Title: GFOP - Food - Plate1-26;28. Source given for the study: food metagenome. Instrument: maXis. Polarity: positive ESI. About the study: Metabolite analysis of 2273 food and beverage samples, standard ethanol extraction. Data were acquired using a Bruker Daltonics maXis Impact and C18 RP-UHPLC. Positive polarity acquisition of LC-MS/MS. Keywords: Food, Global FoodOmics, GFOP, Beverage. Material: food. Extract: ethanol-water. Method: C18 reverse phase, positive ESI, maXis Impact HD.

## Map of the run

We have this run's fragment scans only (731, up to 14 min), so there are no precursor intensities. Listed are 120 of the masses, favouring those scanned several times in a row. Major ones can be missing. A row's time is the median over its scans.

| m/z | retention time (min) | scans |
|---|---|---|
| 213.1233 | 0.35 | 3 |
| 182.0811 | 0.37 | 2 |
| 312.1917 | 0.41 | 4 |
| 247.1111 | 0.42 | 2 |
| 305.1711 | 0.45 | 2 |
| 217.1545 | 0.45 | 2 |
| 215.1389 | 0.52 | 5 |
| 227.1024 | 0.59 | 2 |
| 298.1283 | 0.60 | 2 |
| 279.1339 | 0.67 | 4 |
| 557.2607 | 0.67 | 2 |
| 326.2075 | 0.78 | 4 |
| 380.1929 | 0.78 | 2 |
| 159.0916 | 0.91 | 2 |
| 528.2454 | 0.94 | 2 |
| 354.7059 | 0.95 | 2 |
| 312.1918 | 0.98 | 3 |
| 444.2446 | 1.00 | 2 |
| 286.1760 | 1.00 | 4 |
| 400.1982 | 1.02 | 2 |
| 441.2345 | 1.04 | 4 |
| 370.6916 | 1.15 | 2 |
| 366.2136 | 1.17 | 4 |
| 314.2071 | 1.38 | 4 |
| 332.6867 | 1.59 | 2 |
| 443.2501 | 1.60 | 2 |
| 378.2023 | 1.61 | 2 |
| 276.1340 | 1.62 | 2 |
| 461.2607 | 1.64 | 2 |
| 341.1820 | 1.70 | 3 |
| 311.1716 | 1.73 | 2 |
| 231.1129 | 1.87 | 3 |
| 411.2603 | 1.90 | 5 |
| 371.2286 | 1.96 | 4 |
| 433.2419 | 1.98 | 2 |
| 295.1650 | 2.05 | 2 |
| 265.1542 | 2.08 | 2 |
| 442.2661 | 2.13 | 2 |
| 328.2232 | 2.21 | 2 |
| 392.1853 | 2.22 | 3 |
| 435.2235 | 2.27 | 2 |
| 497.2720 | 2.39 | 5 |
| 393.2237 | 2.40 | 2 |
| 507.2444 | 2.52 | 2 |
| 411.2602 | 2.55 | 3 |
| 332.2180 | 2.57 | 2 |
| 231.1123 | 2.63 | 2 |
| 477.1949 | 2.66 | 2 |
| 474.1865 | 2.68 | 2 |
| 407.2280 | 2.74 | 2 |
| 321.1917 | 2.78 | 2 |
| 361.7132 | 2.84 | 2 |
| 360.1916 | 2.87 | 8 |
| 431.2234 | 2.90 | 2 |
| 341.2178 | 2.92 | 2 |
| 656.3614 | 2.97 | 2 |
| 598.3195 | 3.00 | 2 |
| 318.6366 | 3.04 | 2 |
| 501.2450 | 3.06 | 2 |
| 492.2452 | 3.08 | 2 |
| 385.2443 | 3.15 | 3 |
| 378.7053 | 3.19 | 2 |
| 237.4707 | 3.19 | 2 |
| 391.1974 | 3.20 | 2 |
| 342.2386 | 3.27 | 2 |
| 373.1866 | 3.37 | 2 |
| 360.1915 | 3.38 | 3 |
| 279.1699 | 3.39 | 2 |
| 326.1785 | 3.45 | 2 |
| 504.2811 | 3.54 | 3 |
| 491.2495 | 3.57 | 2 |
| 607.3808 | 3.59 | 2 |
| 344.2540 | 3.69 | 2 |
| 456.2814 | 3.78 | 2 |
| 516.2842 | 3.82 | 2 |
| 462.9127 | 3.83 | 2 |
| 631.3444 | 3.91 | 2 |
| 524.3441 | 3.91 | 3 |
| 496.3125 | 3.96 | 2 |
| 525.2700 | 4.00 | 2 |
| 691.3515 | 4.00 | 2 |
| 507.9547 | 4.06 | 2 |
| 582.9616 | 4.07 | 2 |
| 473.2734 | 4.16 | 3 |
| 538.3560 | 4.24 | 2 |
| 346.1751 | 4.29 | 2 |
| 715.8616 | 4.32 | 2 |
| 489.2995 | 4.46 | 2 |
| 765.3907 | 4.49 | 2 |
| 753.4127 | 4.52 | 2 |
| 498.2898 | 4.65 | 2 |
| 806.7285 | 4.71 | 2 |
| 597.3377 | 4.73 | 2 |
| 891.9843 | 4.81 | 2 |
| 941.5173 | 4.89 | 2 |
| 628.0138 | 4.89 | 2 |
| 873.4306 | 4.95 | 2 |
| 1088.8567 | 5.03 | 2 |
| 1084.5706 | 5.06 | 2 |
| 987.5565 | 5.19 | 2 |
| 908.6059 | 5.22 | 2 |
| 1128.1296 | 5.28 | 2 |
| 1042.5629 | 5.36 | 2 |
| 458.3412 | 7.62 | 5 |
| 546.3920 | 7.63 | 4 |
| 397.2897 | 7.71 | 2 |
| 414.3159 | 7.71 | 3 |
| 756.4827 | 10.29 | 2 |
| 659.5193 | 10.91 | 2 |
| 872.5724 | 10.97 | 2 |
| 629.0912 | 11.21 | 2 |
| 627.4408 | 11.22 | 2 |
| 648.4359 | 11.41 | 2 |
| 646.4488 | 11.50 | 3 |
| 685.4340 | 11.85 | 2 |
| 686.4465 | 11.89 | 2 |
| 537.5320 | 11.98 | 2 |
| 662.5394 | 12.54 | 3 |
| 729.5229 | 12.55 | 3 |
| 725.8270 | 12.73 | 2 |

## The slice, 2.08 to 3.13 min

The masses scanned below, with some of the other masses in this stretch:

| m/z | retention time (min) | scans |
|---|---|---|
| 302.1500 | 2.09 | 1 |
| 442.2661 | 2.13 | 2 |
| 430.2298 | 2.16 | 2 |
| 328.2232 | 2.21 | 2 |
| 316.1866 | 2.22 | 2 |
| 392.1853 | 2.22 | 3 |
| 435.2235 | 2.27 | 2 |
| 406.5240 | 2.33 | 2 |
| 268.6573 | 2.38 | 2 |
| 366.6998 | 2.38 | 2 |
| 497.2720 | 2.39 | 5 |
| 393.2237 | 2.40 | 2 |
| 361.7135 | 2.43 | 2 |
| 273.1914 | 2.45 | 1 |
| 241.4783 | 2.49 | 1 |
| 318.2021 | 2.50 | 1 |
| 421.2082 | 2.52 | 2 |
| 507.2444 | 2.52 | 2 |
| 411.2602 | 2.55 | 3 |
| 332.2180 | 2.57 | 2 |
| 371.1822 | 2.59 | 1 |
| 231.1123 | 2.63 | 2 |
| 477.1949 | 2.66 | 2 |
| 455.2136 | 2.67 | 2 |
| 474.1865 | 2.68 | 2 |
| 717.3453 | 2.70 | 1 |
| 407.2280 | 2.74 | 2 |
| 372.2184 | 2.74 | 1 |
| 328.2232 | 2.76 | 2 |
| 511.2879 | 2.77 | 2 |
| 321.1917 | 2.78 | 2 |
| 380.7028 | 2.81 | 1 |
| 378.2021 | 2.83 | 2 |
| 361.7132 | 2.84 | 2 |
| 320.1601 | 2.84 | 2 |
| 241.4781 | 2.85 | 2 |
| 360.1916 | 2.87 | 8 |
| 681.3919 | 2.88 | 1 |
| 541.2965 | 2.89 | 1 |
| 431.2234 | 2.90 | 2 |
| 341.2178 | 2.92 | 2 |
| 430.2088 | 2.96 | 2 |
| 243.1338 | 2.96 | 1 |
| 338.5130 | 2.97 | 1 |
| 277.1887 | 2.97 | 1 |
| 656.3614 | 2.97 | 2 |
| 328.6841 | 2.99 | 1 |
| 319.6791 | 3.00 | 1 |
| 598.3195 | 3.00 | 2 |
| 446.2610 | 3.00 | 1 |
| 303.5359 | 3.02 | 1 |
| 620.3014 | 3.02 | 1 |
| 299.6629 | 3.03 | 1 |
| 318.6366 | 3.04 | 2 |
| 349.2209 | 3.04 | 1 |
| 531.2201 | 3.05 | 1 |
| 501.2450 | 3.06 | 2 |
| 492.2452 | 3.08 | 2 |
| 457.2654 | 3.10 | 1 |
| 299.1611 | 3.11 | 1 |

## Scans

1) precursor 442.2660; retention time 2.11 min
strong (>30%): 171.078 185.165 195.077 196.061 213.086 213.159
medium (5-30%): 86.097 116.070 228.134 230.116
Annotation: Best ion formula, uncertain: C20H36N5O6+. A better scan would help confirm this. Confidence 0.67.
Assigned peaks: 228.134 = C10H18N3O3+; 213.159 = C11H21N2O2+; 213.086 = C9H13N2O4+; 185.165 = C10H21N2O+; 116.070 = C5H10NO2+; 86.097 = C5H12N+

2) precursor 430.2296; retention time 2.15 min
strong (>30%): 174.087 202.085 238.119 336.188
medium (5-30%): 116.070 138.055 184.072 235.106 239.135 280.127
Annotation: Best ion formula, uncertain: C18H32N5O7+. The call may need more than this one scan. Confidence 0.56.
Assigned peaks: 336.188 = C12H26N5O6+ (C6H6O lost); 239.135 = C7H19N4O5+ (C11H13NO2 lost); 238.119 = C13H18O4+•; 235.106 = C10H13N5O2+•; 202.085 = C10H10N4O+•; 174.087 = C6H12N3O3+; 138.055 = C7H8NO2+; 116.070 = C5H10NO2+

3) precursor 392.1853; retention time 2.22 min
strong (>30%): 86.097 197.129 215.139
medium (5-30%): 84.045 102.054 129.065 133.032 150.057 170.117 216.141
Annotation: C16H30N3O6S+; most likely C16H29N3O6S as [M+H]+. No structure assigned. Confidence 0.95. Likely class: Polypeptides.
Structure candidates for C16H29N3O6S [M+H]+, most likely first: Glu-Ile-Met, CCC(C)C(NC(=O)C(N)CCC(=O)O)C(=O)NC(CCSC)C(=O)O: 0.46; Glu-Leu-Met, CSCCC(NC(=O)C(CC(C)C)NC(=O)C(N)CCC(=O)O)C(=O)O: 0.07; none of these: 0.47
Assigned peaks: 215.139 = C10H19N2O3+ (C6H11NO3S lost); 197.129 = C10H17N2O2+ (C6H13NO4S lost); 170.117 = C9H16NO2+; 150.057 = C5H12NO2S+; 133.032 = C5H9O2S+; 129.065 = C5H9N2O2+; 102.054 = C4H8NO2+; 86.097 = C5H12N+; 84.045 = C4H6NO+

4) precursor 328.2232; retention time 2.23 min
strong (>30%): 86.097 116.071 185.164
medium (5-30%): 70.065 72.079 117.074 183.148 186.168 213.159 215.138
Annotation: C16H30N3O4+; most likely C16H29N3O4 as [M+H]+. No structure assigned. Confidence 0.98. Likely class: Carboxylic acids and derivatives.
Structure candidates for C16H29N3O4 [M+H]+, most likely first: Ile-Val-Pro, CCC(C)C(N)C(=O)NC(C(=O)N1CCCC1C(=O)O)C(C)C: 0.10; Val-Ile-Pro, CCC(C)C(NC(=O)C(N)C(C)C)C(=O)N1CCCC1C(=O)O: 0.08; Leu-Val-Pro, CC(C)CC(N)C(=O)NC(C(=O)N1CCCC1C(=O)O)C(C)C: 0.06; Val-Leu-Pro, CC(C)CC(NC(=O)C(N)C(C)C)C(=O)N1CCCC1C(=O)O: 0.04; none of these: 0.72
Assigned peaks: 215.138 = C10H19N2O3+ (C6H11NO lost); 213.159 = C11H21N2O2+ (C5H9NO2 lost); 185.164 = C10H21N2O+ (C6H9NO3 lost); 183.148 = C10H19N2O+ (C6H11NO3 lost); 116.071 = C5H10NO2+; 86.097 = C5H12N+; 70.065 = C4H8N+

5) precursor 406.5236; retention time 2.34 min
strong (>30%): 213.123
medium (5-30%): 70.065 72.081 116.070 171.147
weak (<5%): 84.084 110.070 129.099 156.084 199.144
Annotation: Small ions: 116.070 C5H10NO2+, 70.065 C4H8N+.

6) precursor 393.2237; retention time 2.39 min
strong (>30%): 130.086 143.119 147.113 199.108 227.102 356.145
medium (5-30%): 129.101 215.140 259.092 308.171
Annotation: Small ions: 147.113 C6H15N2O2+, 130.086 C6H12NO2+.

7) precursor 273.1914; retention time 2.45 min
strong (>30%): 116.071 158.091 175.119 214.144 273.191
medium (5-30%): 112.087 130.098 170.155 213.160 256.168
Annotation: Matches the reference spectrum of Arg-C6:0. Formula C12H24N4O3, ion [M+H]+, structure CCCCCC(=O)NC(CCCN=C(N)N)C(=O)O.
Assigned peaks: 273.191 = precursor; 214.144 = C11H20NO3+ (CH5N3 lost); 213.160 = C11H21N2O2+ (CH4N2O lost); 175.119 = C6H15N4O2+ (C6H10O lost); 170.155 = C10H20NO+ (C2H5N3O2 lost); 158.091 = C6H12N3O2+ (C6H13NO lost); 130.098 = C5H12N3O+ (C7H13NO2 lost); 116.071 = C5H10NO2+ (C7H15N3O lost); 112.087 = C5H10N3+ (C7H15NO3 lost)

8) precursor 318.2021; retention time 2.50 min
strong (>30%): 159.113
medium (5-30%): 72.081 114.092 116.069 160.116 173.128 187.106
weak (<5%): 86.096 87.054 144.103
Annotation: C14H28N3O5+; most likely C14H27N3O5 as [M+H]+. No structure assigned. Confidence 0.97. Likely class: Carboxylic acids and derivatives.
Structure candidates for C14H27N3O5 [M+H]+, most likely first: Ser-Val-Leu, CC(C)CC(NC(=O)C(NC(=O)C(N)CO)C(C)C)C(=O)O: 0.15; Ser-Val-Ile, CCC(C)C(NC(=O)C(NC(=O)C(N)CO)C(C)C)C(=O)O: 0.12; none of these: 0.73
Assigned peaks: 173.128 = C8H17N2O2+ (C6H11NO3 lost); 159.113 = C7H15N2O2+ (C7H13NO3 lost); 114.092 = C6H12NO+; 86.096 = C5H12N+; 72.081 = C4H10N+

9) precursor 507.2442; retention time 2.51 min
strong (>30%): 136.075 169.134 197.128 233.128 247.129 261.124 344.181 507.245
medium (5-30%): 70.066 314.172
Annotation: C24H35N4O8+; most likely C24H34N4O8 as [M+H]+. No structure assigned. Confidence 0.96. Likely class: Polypeptides.
Structure candidates for C24H34N4O8 [M+H]+, most likely first: CC(C)C(NC(=O)C1CCCN1C(=O)C(N)Cc1ccc(O)cc1)C(=O)NC(CCC(=O)O)C(=O)O (in silico): 0.16; none of these: 0.84
Assigned peaks: 507.245 = precursor; 344.181 = C15H26N3O6+ (C9H9NO2 lost); 247.129 = C10H19N2O5+; 233.128 = C13H17N2O2+; 197.128 = C10H17N2O2+; 169.134 = C9H17N2O+; 136.075 = C8H10NO+; 70.066 = C4H8N+

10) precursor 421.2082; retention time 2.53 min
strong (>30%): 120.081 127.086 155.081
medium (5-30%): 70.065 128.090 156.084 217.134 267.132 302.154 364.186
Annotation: C20H29N4O6+; most likely C20H28N4O6 as [M+H]+. No structure assigned. Confidence 0.99. Likely class: Polypeptides.
Structure candidates for C20H28N4O6 [M+H]+, most likely first: CC(O)C(NC(=O)C(Cc1ccccc1)NC(=O)C1CCCN1C(=O)CN)C(=O)O (in silico): 0.18; none of these: 0.82
Assigned peaks: 364.186 = C18H26N3O5+ (C2H3NO lost); 217.134 = C13H17N2O+; 155.081 = C7H11N2O2+; 127.086 = C6H11N2O+; 120.081 = C8H10N+; 70.065 = C4H8N+

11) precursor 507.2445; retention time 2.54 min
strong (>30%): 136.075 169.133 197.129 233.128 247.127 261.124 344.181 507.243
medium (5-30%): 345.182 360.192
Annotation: C24H35N4O8+; most likely C24H34N4O8 as [M+H]+. No structure assigned. Confidence 0.96. Likely class: Polypeptides.
Structure candidates for C24H34N4O8 [M+H]+, most likely first: CC(C)C(NC(=O)C1CCCN1C(=O)C(N)Cc1ccc(O)cc1)C(=O)NC(CCC(=O)O)C(=O)O (in silico): 0.16; none of these: 0.84
Assigned peaks: 507.243 = precursor; 360.192 = C19H26N3O4+ (C5H9NO4 lost); 344.181 = C15H26N3O6+ (C9H9NO2 lost); 261.124 = C14H17N2O3+; 233.128 = C13H17N2O2+; 197.129 = C10H17N2O2+; 169.133 = C9H17N2O+; 136.075 = C8H10NO+

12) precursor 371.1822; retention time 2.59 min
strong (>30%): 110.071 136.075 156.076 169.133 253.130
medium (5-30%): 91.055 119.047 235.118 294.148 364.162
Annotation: Formula candidates: C18H23N6O3+ 0.12. Small ions: 156.076 C6H10N3O2+, 136.075 C8H10NO+, 110.071 C5H8N3+. Commonly read as 136.075 (tyrosine immonium), 110.071 (histidine immonium), though other structures fit.

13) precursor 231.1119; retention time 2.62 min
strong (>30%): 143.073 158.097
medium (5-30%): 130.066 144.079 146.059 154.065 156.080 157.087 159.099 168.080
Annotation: Tetrahydroharman-3-carboxylic acid, C13H14N2O2, [M+H]+, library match (level 2). SMILES C1c2c([nH]c3ccccc23)C(C)NC1C(=O)O. Belongs to Alkaloids and derivatives > Harmala alkaloids.
Assigned peaks: 168.080 = C12H10N+ (CH5NO2 lost); 158.097 = C11H12N+ (C2H3NO2 lost); 156.080 = C11H10N+ (C2H5NO2 lost); 154.065 = C11H8N+ (C2H7NO2 lost); 146.059 = C9H8NO+ (C4H7NO lost); 143.073 = C10H9N+•

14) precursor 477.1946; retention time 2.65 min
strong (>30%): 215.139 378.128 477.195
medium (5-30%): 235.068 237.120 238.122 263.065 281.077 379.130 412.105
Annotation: C20H30N4NaO8+; most likely C20H30N4O8 as [M+Na]+. No structure assigned. Confidence 0.96. Likely class: Polypeptides.
Structure candidates for C20H30N4O8 [M+Na]+, most likely first: CC(C)C(NC(=O)C1CCCN1C(=O)C(CCC(=O)O)NC(=O)C1CCC(=O)N1)C(=O)O (in silico): 0.23; none of these: 0.77
Assigned peaks: 477.195 = precursor; 281.077 = C12H13N2O6+ (C8H17N2NaO2 lost); 237.120 = C10H18N2NaO3+; 235.068 = C9H12N2NaO4+; 215.139 = C10H19N2O3+

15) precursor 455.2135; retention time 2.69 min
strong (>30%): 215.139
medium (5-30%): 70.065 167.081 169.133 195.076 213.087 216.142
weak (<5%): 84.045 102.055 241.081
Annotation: Elutes with scan 14, and together they fit one molecule, C20H30N4O8, as [M+Na]+ there and [M+H]+ here. So this ion is probably C20H31N4O8+.
Assigned peaks: 215.139 = C10H19N2O3+; 213.087 = C9H13N2O4+; 195.076 = C9H11N2O3+; 169.133 = C9H17N2O+; 167.081 = C8H11N2O2+; 84.045 = C4H6NO+; 70.065 = C4H8N+

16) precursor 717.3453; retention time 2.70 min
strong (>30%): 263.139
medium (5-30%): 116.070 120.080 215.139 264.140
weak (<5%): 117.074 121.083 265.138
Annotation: Small ions: 120.080 C8H10N+, 116.070 C5H10NO2+.

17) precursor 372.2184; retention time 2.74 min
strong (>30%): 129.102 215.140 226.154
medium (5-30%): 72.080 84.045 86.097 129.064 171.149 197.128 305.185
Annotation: Small ions: 171.149 C9H19N2O+, 129.102 C6H13N2O+, 72.080 C4H10N+.

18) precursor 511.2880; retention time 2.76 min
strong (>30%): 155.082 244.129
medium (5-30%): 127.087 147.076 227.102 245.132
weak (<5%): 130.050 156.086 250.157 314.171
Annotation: C23H39N6O7+; most likely C23H38N6O7 as [M+H]+. No structure assigned. Confidence 0.91. Likely class: Polypeptides.
Structure candidates for C23H38N6O7 [M+H]+, most likely first: CC(C)CC(NC(=O)C1CCCN1C(=O)CN)C(=O)N1CCCC1C(=O)NC(CCC(N)=O)C(=O)O (in silico): 0.15; none of these: 0.85
Assigned peaks: 244.129 = C10H18N3O4+; 227.102 = C10H15N2O4+; 155.082 = C7H11N2O2+; 147.076 = C5H11N2O3+; 130.050 = C5H8NO3+; 127.087 = C6H11N2O+

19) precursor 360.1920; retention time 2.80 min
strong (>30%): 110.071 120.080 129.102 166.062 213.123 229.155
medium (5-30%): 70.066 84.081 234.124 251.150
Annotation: Composition C19H26N3O4+; not identified further. This ion alone may not settle the call. Confidence 0.94.
Assigned peaks: 234.124 = C12H16N3O2+ (C7H10O2 lost); 229.155 = C11H21N2O3+ (C8H5NO lost); 213.123 = C10H17N2O3+ (C9H9NO lost); 166.062 = C7H8N3O2+ (C12H18O2 lost); 129.102 = C6H13N2O+; 120.080 = C8H10N+; 110.071 = C5H8N3+; 84.081 = C5H10N+; 70.066 = C4H8N+

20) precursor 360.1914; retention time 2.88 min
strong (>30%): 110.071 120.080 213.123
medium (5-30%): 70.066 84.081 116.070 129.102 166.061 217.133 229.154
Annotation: Tentatively Phe-Pro-Pro, NC(Cc1ccccc1)C(=O)N1CCCC1C(=O)N1CCCC1C(=O)O or a related isomer (C19H25N3O4, [M+H]+). Confidence 0.70. Likely class: Polypeptides.
Assigned peaks: 229.154 = C11H21N2O3+ (C8H5NO lost); 217.133 = C13H17N2O+ (C6H9NO3 lost); 213.123 = C10H17N2O3+ (C9H9NO lost); 166.061 = C7H8N3O2+ (C12H18O2 lost); 129.102 = C6H13N2O+; 120.080 = C8H10N+; 116.070 = C5H10NO2+; 110.071 = C5H8N3+; 84.081 = C5H10N+; 70.066 = C4H8N+

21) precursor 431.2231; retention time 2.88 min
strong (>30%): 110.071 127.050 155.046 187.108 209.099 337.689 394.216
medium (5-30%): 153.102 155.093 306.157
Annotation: Small ions: 153.102 C8H13N2O+, 127.050 C5H7N2O2+, 110.071 C5H8N3+. Commonly read as 110.071 (histidine immonium), though other structures fit.

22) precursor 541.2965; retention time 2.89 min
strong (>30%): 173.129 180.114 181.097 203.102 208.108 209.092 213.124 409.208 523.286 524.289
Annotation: Losses from the precursor: H2O to 523.286. Small ions: 173.129 C8H17N2O2+.

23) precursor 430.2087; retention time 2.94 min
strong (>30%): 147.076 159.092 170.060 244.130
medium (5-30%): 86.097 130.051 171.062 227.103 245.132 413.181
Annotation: Tentatively NC(=O)CCC(NC(=O)C1CCCN1C(=O)C(N)Cc1c[nH]c2ccccc12)C(=O)O or a related isomer (C21H27N5O5, [M+H]+). Confidence 0.70. Likely class: Polypeptides.
Assigned peaks: 413.181 = C21H25N4O5+ (NH3 lost); 227.103 = C10H15N2O4+; 170.060 = C11H8NO+; 159.092 = C10H11N2+; 147.076 = C5H11N2O3+; 86.097 = C5H12N+

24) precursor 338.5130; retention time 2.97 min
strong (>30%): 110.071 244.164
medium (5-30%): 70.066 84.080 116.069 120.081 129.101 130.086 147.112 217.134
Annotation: Small ions: 130.086 C6H12NO2+, 120.081 C8H10N+, 110.071 C5H8N3+, 84.080 C5H10N+. Commonly read as 110.071 (histidine immonium), though other structures fit.

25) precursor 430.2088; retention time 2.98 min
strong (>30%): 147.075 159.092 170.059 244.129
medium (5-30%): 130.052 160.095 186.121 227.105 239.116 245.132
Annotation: Likely NC(=O)CCC(NC(=O)C1CCCN1C(=O)C(N)Cc1c[nH]c2ccccc12)C(=O)O or a close isomer (C21H27N5O5, [M+H]+). Confidence 0.70. Likely class: Polypeptides.
Assigned peaks: 244.129 = C10H18N3O4+ (C11H10N2O lost); 227.105 = C13H13N3O+•; 170.059 = C11H8NO+; 159.092 = C10H11N2+; 147.075 = C5H11N2O3+; 130.052 = C8H6N2+•

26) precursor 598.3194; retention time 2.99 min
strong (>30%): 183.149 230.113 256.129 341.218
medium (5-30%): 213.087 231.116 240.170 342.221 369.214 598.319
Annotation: C26H44N7O9+; most likely C26H43N7O9 as [M+H]+. No structure assigned. Confidence 0.97. Likely class: Polypeptides.
Structure candidates for C26H43N7O9 [M+H]+, most likely first: CCC(C)C(NC(=O)C1CCCN1C(=O)CNC(=O)C(N)C(C)O)C(=O)N1CCCC1C(=O)NC(CC(N)=O)C(=O)O (in silico): 0.15; none of these: 0.85
Assigned peaks: 598.319 = precursor; 369.214 = C17H29N4O5+; 341.218 = C16H29N4O4+; 256.129 = C11H18N3O4+; 240.170 = C12H22N3O2+; 230.113 = C9H16N3O4+; 213.087 = C9H13N2O4+; 183.149 = C10H19N2O+

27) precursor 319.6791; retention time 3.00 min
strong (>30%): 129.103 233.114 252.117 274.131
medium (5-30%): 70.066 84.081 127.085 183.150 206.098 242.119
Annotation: Small ions: 84.081 C5H10N+, 70.066 C4H8N+. Commonly read as 84.081 (lysine or pipecolate immonium), 70.066 (proline immonium), though other structures fit.

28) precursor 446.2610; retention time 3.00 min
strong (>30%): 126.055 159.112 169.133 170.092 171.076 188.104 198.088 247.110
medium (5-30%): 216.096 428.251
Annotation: Formula candidates: C19H36N5O7+ 0.12. Losses from the precursor: H2O to 428.251. Small ions: 171.076 C7H11N2O3+, 170.092 C7H12N3O2+, 159.112 C7H15N2O2+, 126.055 C6H8NO2+.

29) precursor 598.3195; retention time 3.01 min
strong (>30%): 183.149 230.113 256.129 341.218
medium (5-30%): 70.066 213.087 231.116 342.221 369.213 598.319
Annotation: C26H44N7O9+; most likely C26H43N7O9 as [M+H]+. No structure assigned. Confidence 0.97. Likely class: Polypeptides.
Structure candidates for C26H43N7O9 [M+H]+, most likely first: CCC(C)C(NC(=O)C1CCCN1C(=O)CNC(=O)C(N)C(C)O)C(=O)N1CCCC1C(=O)NC(CC(N)=O)C(=O)O (in silico): 0.15; none of these: 0.85
Assigned peaks: 598.319 = precursor; 369.213 = C17H29N4O5+; 341.218 = C16H29N4O4+; 256.129 = C11H18N3O4+; 230.113 = C9H16N3O4+; 213.087 = C9H13N2O4+; 183.149 = C10H19N2O+; 70.066 = C4H8N+

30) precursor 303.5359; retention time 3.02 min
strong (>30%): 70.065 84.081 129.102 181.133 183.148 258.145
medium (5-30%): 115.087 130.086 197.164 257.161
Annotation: Small ions: 84.081 C5H10N+, 70.065 C4H8N+. Commonly read as 84.081 (lysine or pipecolate immonium), 70.065 (proline immonium), though other structures fit.

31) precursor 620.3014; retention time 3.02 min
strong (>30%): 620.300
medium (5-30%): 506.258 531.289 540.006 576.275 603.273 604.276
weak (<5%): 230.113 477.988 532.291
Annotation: Comes out with scan 26, and together they fit one molecule, C26H43N7O9, as [M+H]+ there and [M+Na]+ here. The ion is then C26H43N7NaO9+.
Assigned peaks: 620.300 = precursor; 603.273 = C26H40N6NaO9+ (NH3 lost); 531.289 = C24H40N6NaO6+ (C2H3NO3 lost)

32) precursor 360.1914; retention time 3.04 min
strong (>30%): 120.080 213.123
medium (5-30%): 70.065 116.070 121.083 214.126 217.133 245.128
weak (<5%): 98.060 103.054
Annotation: Likely Phe-Pro-Pro, NC(Cc1ccccc1)C(=O)N1CCCC1C(=O)N1CCCC1C(=O)O or a close isomer (C19H25N3O4, [M+H]+). Confidence 0.73. Likely class: Polypeptides.
Assigned peaks: 245.128 = C14H17N2O2+ (C5H9NO2 lost); 217.133 = C13H17N2O+ (C6H9NO3 lost); 213.123 = C10H17N2O3+ (C9H9NO lost); 120.080 = C8H10N+; 116.070 = C5H10NO2+; 70.065 = C4H8N+

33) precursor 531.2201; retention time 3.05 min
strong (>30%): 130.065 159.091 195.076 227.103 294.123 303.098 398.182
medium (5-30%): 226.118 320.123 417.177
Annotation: C24H31N6O8+; most likely C24H30N6O8 as [M+H]+. No structure assigned. Confidence 0.95. Likely class: Polypeptides.
Structure candidates for C24H30N6O8 [M+H]+, most likely first: NC(=O)CC(N)C(=O)N1CCCC1C(=O)NC(Cc1c[nH]c2ccccc12)C(=O)NC(CC(=O)O)C(=O)O (in silico): 0.22; none of these: 0.78
Assigned peaks: 417.177 = C20H25N4O6+ (C4H6N2O2 lost); 398.182 = C20H24N5O4+ (C4H7NO4 lost); 320.123 = C15H18N3O5+; 303.098 = C15H15N2O5+; 294.123 = C17H16N3O2+; 226.118 = C10H16N3O3+; 195.076 = C9H11N2O3+; 159.091 = C10H11N2+; 130.065 = C9H8N+

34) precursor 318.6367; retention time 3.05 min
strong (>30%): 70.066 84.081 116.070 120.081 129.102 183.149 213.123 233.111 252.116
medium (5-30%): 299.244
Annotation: Small ions: 116.070 C5H10NO2+, 84.081 C5H10N+. Commonly read as 84.081 (lysine or pipecolate immonium), though other structures fit.

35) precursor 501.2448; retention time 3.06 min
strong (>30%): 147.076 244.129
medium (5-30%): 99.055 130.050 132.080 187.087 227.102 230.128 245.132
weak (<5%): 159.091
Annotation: Composition C24H33N6O6+; not identified further. Confidence 0.97. Likely class: Polypeptides.
Assigned peaks: 244.129 = C10H18N3O4+; 230.128 = C13H16N3O+; 227.102 = C10H15N2O4+; 187.087 = C11H11N2O+; 159.091 = C10H11N2+; 147.076 = C5H11N2O3+; 132.080 = C9H10N+; 130.050 = C5H8NO3+; 99.055 = C4H7N2O+

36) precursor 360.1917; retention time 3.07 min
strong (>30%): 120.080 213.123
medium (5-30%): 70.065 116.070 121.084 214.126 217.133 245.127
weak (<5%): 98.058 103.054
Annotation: Likely Phe-Pro-Pro, NC(Cc1ccccc1)C(=O)N1CCCC1C(=O)N1CCCC1C(=O)O or a close isomer (C19H25N3O4, [M+H]+). Confidence 0.73. Likely class: Polypeptides.
Assigned peaks: 245.127 = C14H17N2O2+ (C5H9NO2 lost); 217.133 = C13H17N2O+ (C6H9NO3 lost); 213.123 = C10H17N2O3+ (C9H9NO lost); 120.080 = C8H10N+; 116.070 = C5H10NO2+; 70.065 = C4H8N+

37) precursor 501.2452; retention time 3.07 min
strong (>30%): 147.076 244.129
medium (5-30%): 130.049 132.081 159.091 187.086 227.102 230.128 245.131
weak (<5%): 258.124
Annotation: Composition C24H33N6O6+; not identified further. Confidence 0.97. Likely class: Polypeptides.
Assigned peaks: 244.129 = C10H18N3O4+; 230.128 = C13H16N3O+; 227.102 = C10H15N2O4+; 187.086 = C11H11N2O+; 159.091 = C10H11N2+; 147.076 = C5H11N2O3+; 132.081 = C9H10N+; 130.049 = C5H8NO3+

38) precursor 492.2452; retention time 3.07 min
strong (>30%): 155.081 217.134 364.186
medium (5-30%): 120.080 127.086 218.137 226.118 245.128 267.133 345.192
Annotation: C23H34N5O7+; most likely C23H33N5O7 as [M+H]+. No structure assigned. Confidence 1.00. Likely class: Polypeptides.
Structure candidates for C23H33N5O7 [M+H]+, most likely first: CC(N)C(=O)NCC(=O)N1CCCC1C(=O)NC(Cc1ccccc1)C(=O)NC(C(=O)O)C(C)O (in silico): 0.19; none of these: 0.81
Assigned peaks: 364.186 = C18H26N3O5+ (C5H8N2O2 lost); 345.192 = C18H25N4O3+ (C5H9NO4 lost); 267.133 = C13H19N2O4+; 245.128 = C14H17N2O2+; 226.118 = C10H16N3O3+; 217.134 = C13H17N2O+; 155.081 = C7H11N2O2+; 127.086 = C6H11N2O+; 120.080 = C8H10N+

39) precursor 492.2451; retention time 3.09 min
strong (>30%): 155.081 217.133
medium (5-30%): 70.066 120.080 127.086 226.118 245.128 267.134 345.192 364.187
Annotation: C23H34N5O7+; most likely C23H33N5O7 as [M+H]+. No structure assigned. Confidence 1.00. Likely class: Polypeptides.
Structure candidates for C23H33N5O7 [M+H]+, most likely first: CC(N)C(=O)NCC(=O)N1CCCC1C(=O)NC(Cc1ccccc1)C(=O)NC(C(=O)O)C(C)O (in silico): 0.19; none of these: 0.81
Assigned peaks: 364.187 = C18H26N3O5+ (C5H8N2O2 lost); 345.192 = C18H25N4O3+ (C5H9NO4 lost); 267.134 = C13H19N2O4+; 245.128 = C14H17N2O2+; 226.118 = C10H16N3O3+; 217.133 = C13H17N2O+; 155.081 = C7H11N2O2+; 127.086 = C6H11N2O+; 120.080 = C8H10N+; 70.066 = C4H8N+

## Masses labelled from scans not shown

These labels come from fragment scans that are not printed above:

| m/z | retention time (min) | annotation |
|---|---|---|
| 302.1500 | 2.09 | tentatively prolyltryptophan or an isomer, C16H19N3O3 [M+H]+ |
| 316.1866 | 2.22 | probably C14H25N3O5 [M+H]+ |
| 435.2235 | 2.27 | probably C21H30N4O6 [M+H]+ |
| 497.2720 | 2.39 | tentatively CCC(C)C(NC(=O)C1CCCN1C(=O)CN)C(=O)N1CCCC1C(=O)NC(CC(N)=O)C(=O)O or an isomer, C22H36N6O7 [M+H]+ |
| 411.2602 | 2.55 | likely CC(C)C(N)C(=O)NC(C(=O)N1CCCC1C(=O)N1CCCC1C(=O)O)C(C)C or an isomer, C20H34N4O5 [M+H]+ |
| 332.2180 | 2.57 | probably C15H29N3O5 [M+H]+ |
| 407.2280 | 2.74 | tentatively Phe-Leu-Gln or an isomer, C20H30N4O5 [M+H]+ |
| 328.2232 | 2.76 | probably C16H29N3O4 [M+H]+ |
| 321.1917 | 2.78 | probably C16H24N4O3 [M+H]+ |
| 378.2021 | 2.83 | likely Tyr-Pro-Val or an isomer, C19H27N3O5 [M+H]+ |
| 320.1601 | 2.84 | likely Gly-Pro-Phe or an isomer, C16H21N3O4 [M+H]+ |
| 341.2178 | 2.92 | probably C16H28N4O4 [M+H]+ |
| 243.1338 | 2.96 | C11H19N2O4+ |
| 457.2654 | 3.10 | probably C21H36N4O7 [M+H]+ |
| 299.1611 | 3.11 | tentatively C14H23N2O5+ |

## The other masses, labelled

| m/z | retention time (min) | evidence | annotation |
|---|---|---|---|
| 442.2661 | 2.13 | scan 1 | tentatively C20H36N5O6+ |
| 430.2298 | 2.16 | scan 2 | tentatively C18H32N5O7+ |
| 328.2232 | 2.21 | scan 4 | probably C16H29N3O4 [M+H]+ |
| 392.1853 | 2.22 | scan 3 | probably C16H29N3O6S [M+H]+ |
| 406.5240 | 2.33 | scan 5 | no label |
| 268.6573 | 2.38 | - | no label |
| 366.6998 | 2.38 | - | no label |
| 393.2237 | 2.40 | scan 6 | no label |
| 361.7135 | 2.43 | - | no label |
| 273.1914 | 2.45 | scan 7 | putatively Arg-C6:0, C12H24N4O3 [M+H]+ |
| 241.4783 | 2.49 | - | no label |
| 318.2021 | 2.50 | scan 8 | probably C14H27N3O5 [M+H]+ |
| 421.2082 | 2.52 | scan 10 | probably C20H28N4O6 [M+H]+ |
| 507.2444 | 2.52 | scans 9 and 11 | probably C24H34N4O8 [M+H]+ |
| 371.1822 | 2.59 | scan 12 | no label |
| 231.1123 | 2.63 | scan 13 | putatively Tetrahydroharman-3-carboxylic acid, C13H14N2O2 [M+H]+ |
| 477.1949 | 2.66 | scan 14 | probably C20H30N4O8 [M+Na]+ |
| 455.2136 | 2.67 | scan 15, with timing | probably [M+H]+ of the molecule that gives 477.1949 (C20H30N4O8) |
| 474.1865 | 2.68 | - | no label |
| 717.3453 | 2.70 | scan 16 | no label |
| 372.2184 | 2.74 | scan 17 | no label |
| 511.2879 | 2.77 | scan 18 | probably C23H38N6O7 [M+H]+ |
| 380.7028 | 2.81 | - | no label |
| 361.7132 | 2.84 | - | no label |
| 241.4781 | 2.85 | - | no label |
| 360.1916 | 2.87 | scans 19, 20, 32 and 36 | likely Phe-Pro-Pro or an isomer, C19H25N3O4 [M+H]+ |
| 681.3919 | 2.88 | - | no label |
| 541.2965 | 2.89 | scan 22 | no label |
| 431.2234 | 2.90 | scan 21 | no label |
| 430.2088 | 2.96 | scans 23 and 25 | likely NC(=O)CCC(NC(=O)C1CCCN1C(=O)C(N)Cc1c[nH]c2ccccc12)C(=O)O or an isomer, C21H27N5O5 [M+H]+ |
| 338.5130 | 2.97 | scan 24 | no label |
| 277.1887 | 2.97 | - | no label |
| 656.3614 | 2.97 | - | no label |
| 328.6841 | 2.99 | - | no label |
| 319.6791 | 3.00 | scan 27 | no label |
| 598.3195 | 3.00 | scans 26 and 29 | probably C26H43N7O9 [M+H]+ |
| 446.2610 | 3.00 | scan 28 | no label |
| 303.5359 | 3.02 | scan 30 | no label |
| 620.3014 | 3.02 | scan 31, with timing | probably [M+Na]+ of the molecule that gives 598.3195 (C26H43N7O9) |
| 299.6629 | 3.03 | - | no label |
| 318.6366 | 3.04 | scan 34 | no label |
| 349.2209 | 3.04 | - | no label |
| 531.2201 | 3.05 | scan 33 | probably C24H30N6O8 [M+H]+ |
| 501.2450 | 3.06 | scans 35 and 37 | C24H33N6O6+ |
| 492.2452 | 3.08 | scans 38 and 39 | probably C23H33N5O7 [M+H]+ |

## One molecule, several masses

- At 2.66 min, 2 masses probably come from one molecule, C20H30N4O8: 477.1949 [M+Na]+ and 455.2136 [M+H]+.
- At 3.00 min, 2 masses probably come from one molecule, C26H43N7O9: 598.3195 [M+H]+ and 620.3014 [M+Na]+.